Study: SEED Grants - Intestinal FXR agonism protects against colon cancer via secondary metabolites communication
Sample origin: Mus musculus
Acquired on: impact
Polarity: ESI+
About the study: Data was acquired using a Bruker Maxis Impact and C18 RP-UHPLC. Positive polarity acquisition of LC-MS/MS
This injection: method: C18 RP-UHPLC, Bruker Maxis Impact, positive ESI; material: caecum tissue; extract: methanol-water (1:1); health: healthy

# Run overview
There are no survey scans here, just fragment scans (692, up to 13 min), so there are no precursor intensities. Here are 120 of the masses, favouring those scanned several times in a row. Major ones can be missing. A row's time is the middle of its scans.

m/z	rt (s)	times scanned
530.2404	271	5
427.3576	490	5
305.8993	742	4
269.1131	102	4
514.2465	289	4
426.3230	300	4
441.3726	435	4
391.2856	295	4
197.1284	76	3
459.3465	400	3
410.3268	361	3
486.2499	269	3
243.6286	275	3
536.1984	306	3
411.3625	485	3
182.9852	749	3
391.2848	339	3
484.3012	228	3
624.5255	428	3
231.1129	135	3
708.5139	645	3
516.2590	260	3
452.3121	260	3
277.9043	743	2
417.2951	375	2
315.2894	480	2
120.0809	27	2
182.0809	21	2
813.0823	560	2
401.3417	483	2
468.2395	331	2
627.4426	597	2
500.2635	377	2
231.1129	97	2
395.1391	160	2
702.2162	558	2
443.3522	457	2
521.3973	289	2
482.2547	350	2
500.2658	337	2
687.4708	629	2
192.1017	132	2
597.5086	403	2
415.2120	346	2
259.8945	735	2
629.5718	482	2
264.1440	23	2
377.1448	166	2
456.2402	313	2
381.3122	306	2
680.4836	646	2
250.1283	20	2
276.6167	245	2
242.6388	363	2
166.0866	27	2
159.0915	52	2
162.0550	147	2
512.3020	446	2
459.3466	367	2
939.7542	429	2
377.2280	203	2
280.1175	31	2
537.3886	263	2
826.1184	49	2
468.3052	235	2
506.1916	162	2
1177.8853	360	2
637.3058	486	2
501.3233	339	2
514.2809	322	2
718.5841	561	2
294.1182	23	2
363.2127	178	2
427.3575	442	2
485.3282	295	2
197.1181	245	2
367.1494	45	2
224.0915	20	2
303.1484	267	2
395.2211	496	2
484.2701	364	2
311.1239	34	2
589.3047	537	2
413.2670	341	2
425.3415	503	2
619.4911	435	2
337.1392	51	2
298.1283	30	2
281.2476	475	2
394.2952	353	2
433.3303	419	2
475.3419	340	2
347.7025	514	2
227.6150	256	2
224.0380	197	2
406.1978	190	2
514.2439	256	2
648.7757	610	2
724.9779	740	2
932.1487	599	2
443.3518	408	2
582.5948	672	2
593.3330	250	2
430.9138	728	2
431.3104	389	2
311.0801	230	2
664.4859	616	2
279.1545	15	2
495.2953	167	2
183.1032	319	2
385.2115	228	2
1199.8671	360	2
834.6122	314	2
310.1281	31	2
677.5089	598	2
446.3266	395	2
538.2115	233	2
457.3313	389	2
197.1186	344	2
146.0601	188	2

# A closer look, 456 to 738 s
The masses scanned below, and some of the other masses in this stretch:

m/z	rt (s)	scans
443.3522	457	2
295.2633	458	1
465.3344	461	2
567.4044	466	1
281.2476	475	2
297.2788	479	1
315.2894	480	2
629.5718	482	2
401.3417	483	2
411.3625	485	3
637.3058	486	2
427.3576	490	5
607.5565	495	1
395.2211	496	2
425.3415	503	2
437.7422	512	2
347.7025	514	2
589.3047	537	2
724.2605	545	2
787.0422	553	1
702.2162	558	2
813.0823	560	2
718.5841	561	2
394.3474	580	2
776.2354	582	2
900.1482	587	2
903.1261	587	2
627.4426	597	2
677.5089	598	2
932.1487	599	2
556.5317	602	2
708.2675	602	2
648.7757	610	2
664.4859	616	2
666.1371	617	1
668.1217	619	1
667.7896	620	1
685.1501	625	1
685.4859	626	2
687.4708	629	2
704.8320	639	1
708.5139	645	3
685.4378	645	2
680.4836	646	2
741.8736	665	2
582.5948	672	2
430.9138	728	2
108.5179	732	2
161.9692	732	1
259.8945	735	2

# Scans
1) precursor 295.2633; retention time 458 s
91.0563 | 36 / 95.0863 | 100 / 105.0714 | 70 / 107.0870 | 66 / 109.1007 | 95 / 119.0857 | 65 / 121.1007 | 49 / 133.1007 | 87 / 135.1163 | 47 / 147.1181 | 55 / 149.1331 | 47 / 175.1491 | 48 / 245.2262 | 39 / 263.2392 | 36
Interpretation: Composition C19H35O2+; not identified further. Likely class: Fatty Acyls.

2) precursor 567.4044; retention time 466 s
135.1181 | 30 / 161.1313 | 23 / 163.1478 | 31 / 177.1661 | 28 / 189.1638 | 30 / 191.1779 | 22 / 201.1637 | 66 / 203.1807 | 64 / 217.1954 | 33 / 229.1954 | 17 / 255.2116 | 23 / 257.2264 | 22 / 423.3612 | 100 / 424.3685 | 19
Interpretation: Composition C36H55O5+; not identified further. Likely class: Prenol lipids.

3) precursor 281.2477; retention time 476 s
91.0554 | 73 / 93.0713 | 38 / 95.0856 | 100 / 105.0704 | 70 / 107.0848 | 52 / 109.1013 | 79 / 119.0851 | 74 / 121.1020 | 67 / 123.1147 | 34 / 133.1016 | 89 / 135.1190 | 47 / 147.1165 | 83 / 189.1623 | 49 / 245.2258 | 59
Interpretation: Peaks explained: 147.1165 C11H15+, 133.1016 C10H13+, 109.1013 C8H13+, 95.0856 C7H11+. Composition C18H33O2+; not identified further.

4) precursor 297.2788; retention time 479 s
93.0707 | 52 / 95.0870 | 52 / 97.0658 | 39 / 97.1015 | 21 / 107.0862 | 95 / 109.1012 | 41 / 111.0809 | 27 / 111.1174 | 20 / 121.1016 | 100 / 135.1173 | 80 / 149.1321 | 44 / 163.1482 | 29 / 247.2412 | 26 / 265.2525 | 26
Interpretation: Composition C19H37O2+; not identified further.

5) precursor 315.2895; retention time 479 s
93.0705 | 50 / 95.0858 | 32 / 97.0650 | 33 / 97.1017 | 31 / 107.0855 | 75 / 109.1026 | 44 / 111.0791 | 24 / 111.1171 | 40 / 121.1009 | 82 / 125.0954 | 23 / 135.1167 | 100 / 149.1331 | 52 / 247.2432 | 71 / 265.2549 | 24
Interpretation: Assigned product ions: 135.1167 C10H15+, 121.1009 C9H13+. C19H39O3+; most likely C19H38O3 as [M+H]+. No structure assigned. Likely class: Fatty Acyls.

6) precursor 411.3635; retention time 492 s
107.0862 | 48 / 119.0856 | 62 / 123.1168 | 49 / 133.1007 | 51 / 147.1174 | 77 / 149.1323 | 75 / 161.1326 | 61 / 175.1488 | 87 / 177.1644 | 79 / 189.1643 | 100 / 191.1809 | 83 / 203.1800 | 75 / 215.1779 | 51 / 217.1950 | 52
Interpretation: C29H47O+; most likely C29H46O as [M+H]+. No structure assigned. Likely class: Prenol lipids.
Ranked candidates for C29H46O [M+H]+:
- 0.29 CC1(C)CCC2CCC3(C)C(=CCC4C5(C)CCC(=O)C(C)(C)C5CCC43C)C2C1
- 0.03 CC1CCC2(C)CCC3(C)C(=CCC4C5(C)CCC(=O)C(C)C5CCC43C)C2C1C
- 0.68 none of these

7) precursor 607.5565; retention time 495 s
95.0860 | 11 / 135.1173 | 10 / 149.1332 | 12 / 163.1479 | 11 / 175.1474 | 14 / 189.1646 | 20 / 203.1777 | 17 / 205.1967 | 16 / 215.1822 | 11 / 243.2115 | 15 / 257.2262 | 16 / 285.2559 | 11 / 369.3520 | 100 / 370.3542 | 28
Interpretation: Low-mass fragments fit 163.1479 C12H19+, 149.1332 C11H17+, 135.1173 C10H15+, 95.0860 C7H11+. Formula candidates: C41H71N2O+ 0.12. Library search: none.

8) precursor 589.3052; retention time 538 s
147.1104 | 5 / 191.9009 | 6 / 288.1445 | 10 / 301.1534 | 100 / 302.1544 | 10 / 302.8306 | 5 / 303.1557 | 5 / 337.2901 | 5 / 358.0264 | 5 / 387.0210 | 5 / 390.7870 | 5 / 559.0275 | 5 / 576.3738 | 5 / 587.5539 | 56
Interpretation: Best ion formula, uncertain: C33H41N4O6+. This scan alone may not settle the call.
Ranked candidates for C33H40N4O6 [M+H]+:
- 0.16 CCC1=C(C)C(=Cc2[nH]c(Cc3[nH]c(C=C4NC(=O)C(CC)=C4C)c(C)c3CCC(=O)O)c(CCC(=O)O)c2C)NC1=O
- 0.12 CCC1=C(C)C(=Cc2[nH]c(Cc3[nH]c(C=C4NC(=O)C(C)=C4CC)c(C)c3CCC(=O)O)c(CCC(=O)O)c2C)NC1=O
- 0.04 CCC1=C(C)C(=O)N=C1Cc1[nH]c(Cc2[nH]c(CC3=NC(=O)C(C)=C3CC)c(C)c2CCC(=O)O)c(CCC(=O)O)c1C
- 0.68 none of these

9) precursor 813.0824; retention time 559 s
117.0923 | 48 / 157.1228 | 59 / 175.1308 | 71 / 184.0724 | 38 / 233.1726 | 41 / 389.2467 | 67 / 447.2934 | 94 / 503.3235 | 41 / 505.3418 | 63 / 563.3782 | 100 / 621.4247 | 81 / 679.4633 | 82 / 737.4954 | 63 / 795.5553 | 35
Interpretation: Low-mass fragments fit 157.1228 C9H17O2+. No formula scored well. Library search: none.

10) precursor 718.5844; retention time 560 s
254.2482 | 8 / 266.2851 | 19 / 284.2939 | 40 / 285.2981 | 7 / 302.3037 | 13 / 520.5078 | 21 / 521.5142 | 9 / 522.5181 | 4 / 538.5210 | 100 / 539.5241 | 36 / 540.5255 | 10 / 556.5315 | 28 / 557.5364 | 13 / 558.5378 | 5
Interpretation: Precursor loses C6H10O5 to 556.5315, C6H12O6 to 538.5210. Likely the lipid HexCer 34:0;O3 (C40H79NO9, [M+H]+).

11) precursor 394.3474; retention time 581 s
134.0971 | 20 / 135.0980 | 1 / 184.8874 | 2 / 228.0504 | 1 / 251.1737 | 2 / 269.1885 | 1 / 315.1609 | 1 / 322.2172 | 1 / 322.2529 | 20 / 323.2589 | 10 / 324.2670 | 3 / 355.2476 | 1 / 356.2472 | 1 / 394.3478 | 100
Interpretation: [M+H]+ of C28H43N; probably DODPA, CC(C)(C)CC(C)(C)c1ccc(Nc2ccc(C(C)(C)CC(C)(C)C)cc2)cc1 or a near isomer. This scan alone may not settle the call.
Ranked candidates for C28H43N [M+H]+:
- 0.43 DODPA, CC(C)(C)CC(C)(C)c1ccc(Nc2ccc(C(C)(C)CC(C)(C)C)cc2)cc1
- 0.09 CCCCCC(C)(C)c1ccc(Nc2ccc(C(C)(C)CCCCC)cc2)cc1
- 0.03 CCCC(C)C(C)(C)c1ccc(Nc2ccc(C(C)(C)C(C)CCC)cc2)cc1
- 0.45 none of these

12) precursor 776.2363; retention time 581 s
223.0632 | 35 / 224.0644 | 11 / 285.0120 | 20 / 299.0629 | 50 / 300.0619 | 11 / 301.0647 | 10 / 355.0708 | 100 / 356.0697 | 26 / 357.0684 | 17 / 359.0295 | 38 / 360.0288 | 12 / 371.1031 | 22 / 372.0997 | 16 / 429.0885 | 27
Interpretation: Likely siloxane background ion.

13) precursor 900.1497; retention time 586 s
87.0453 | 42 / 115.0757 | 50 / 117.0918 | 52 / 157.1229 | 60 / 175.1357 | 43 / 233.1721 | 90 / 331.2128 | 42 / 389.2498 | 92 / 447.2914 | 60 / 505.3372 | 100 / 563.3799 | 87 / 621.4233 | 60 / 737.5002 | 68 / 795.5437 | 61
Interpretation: Low-mass fragments fit 157.1229 C9H17O2+, 117.0918 C6H13O2+, 115.0757 C6H11O2+. No formula scored well. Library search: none.

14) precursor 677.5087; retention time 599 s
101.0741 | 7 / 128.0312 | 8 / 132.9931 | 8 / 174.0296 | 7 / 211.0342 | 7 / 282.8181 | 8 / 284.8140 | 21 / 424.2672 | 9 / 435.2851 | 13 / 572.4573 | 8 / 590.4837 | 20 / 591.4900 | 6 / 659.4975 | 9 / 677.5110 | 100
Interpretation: Precursor loses H2O to 659.4975. C37H70N2NaO7+; most likely C37H70N2O7 as [M+Na]+. No structure assigned. Likely class: Carboxylic acids and derivatives. This scan alone may not settle the call.
Ranked candidates for C37H70N2O7 [M+Na]+:
- 0.39 CC(C)CCCCCCCCCCCC(=O)OC(CCCCCCCCCCCC(C)C)CC(=O)NCC(=O)NC(CO)C(=O)O
- 0.06 NAGlySer 15:0/17:0, CCCCCCCCCCCCCCC(=O)OC(CCCCCCCC)CCCCCCCC(=O)NCC(=O)NC(CO)C(=O)O
- 0.04 CCCC(C)CCCCCCCCCC(CC(=O)NCC(=O)NC(CO)C(=O)O)OC(=O)CCCCCCCCCCCC(C)C
- 0.51 none of these

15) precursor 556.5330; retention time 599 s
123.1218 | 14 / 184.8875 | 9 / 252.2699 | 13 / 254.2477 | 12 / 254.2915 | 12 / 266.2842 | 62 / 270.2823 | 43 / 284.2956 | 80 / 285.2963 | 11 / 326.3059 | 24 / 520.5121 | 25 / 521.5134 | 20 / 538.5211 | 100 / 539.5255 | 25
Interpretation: Precursor loses H2O to 538.5211, 2 H2O to 520.5121. Fragments: 538.5211 C34H68NO3+, 284.2956 C18H38NO+. Best ion formula, uncertain: C34H70NO4+.

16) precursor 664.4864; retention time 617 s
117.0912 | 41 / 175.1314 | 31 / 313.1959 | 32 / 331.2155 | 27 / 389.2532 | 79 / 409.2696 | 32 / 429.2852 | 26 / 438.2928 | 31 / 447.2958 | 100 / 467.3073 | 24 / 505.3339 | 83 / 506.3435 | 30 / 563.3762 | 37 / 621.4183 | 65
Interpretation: Low-mass fragments fit 117.0912 C6H13O2+. No formula scored well. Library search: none.

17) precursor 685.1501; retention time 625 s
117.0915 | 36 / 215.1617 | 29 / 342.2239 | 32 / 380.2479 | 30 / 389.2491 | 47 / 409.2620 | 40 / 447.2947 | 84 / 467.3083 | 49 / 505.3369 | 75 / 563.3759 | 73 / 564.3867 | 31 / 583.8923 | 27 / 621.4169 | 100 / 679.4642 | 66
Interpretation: Low-mass fragments fit 117.0915 C6H13O2+. No formula scored well. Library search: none.

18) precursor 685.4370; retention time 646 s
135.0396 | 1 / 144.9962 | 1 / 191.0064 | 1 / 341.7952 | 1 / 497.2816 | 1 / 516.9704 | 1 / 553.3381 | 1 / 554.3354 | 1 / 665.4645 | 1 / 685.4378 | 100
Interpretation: Best ion formula, uncertain: C42H63NaO4P+. This scan alone may not settle the call.

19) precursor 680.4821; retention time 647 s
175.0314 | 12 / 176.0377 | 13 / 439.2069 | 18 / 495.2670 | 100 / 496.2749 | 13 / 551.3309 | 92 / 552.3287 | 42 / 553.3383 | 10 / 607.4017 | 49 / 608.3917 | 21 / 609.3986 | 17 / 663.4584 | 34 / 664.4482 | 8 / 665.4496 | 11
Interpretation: Precursor loses NH3 to 663.4584. Peaks explained: 664.4482 C41H63NO4P+, 551.3309 C34H48O4P+, 495.2670 C30H40O4P+. Likely Tris(2,4-di-tert-butylphenyl)phosphate, CC(C)(C)c1ccc(OP(=O)(Oc2ccc(C(C)(C)C)cc2C(C)(C)C)Oc2ccc(C(C)(C)C)cc2C(C)(C)C)c(C(C)(C)C)c1 (C42H63O4P, [M+NH4]+). Likely class: Organic phosphoric acids and derivatives.
Ranked candidates for C42H63O4P [M+NH4]+:
- 0.77 Tris(2,4-di-tert-butylphenyl)phosphate, CC(C)(C)c1ccc(OP(=O)(Oc2ccc(C(C)(C)C)cc2C(C)(C)C)Oc2ccc(C(C)(C)C)cc2C(C)(C)C)c(C(C)(C)C)c1
- 0.23 none of these

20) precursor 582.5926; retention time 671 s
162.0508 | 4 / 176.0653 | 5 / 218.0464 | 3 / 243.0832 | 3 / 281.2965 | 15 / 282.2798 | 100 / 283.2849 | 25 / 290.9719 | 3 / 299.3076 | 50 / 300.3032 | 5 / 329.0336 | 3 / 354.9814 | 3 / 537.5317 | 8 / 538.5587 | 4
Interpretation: Tentatively N-[2-(hexadecanoylamino)ethyl]octadecanamide, CCCCCCCCCCCCCCCCCC(=O)NCCNC(=O)CCCCCCCCCCCCCCC or a related isomer (C36H72N2O2, [M+NH4]+). This scan alone may not settle the call.

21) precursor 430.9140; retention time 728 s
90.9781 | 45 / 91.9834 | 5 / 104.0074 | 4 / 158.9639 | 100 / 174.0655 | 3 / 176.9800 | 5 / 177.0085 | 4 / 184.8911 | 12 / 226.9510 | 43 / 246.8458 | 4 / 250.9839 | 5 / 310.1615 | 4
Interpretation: Likely salt cluster ion.

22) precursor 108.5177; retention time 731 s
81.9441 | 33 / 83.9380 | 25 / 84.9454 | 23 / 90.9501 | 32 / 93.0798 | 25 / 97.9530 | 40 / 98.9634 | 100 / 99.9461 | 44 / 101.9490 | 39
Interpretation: Likely inorganic or metal-containing ion. This scan alone may not settle the call.

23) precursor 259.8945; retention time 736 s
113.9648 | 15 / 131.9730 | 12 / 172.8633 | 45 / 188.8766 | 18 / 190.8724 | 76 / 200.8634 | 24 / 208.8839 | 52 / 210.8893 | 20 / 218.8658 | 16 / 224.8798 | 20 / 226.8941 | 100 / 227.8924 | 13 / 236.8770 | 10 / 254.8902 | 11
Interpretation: Likely inorganic or metal-containing ion.

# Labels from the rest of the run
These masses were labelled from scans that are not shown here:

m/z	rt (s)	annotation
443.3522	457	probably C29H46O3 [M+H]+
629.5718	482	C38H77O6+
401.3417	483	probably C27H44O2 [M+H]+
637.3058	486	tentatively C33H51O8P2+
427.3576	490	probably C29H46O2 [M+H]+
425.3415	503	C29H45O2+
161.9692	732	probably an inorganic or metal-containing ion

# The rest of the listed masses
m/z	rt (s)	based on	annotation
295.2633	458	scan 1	C19H35O2+
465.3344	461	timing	probably [M+Na]+ of the molecule that gives 443.3522 (C29H46O3)
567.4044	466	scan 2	C36H55O5+
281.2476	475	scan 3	C18H33O2+
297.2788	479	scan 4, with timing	probably [M+H-H2O]+ of the molecule that gives 315.2894 (C19H38O3)
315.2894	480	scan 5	probably C19H38O3 [M+H]+
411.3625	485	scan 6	probably C29H46O [M+H]+
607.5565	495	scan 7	not assigned
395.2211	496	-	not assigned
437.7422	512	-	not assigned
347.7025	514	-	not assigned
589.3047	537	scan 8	tentatively C33H41N4O6+
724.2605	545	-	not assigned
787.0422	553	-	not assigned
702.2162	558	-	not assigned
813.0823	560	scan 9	not assigned
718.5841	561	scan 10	likely HexCer 34:0;O3, C40H79NO9 [M+H]+
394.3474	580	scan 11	likely DODPA or an isomer, C28H43N [M+H]+, usually a lab contaminant
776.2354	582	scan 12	probably a siloxane background ion
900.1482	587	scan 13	not assigned
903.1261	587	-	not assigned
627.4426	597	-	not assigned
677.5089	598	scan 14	probably C37H70N2O7 [M+Na]+
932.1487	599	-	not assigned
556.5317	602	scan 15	tentatively C34H70NO4+
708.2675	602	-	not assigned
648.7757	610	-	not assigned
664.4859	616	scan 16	not assigned
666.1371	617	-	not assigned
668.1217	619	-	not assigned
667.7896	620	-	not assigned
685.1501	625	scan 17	not assigned
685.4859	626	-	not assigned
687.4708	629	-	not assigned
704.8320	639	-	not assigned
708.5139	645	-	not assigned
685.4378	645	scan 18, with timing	probably [M+Na]+ of the molecule that gives 680.4836 (likely Tris(2,4-di-tert-butylphenyl)phosphate), usually a lab contaminant
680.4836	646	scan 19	likely Tris(2,4-di-tert-butylphenyl)phosphate, C42H63O4P [M+NH4]+, usually a lab contaminant
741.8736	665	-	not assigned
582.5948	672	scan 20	tentatively N-[2-(hexadecanoylamino)ethyl]octadecanamide or an isomer, C36H72N2O2 [M+NH4]+, usually a lab contaminant
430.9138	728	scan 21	probably a salt cluster ion
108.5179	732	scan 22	probably an inorganic or metal-containing ion
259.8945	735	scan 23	probably an inorganic or metal-containing ion

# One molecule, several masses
- At 457 s, 2 masses probably come from one molecule, C29H46O3: 443.3522 [M+H]+ and 465.3344 [M+Na]+.
- At 480 s, 2 masses probably come from one molecule, C19H38O3: 315.2894 [M+H]+ and 297.2788 [M+H-H2O]+.
- At 646 s, 2 masses probably come from one molecule, likely Tris(2,4-di-tert-butylphenyl)phosphate (C42H63O4P), usually a lab contaminant: 680.4836 [M+NH4]+ and 685.4378 [M+Na]+.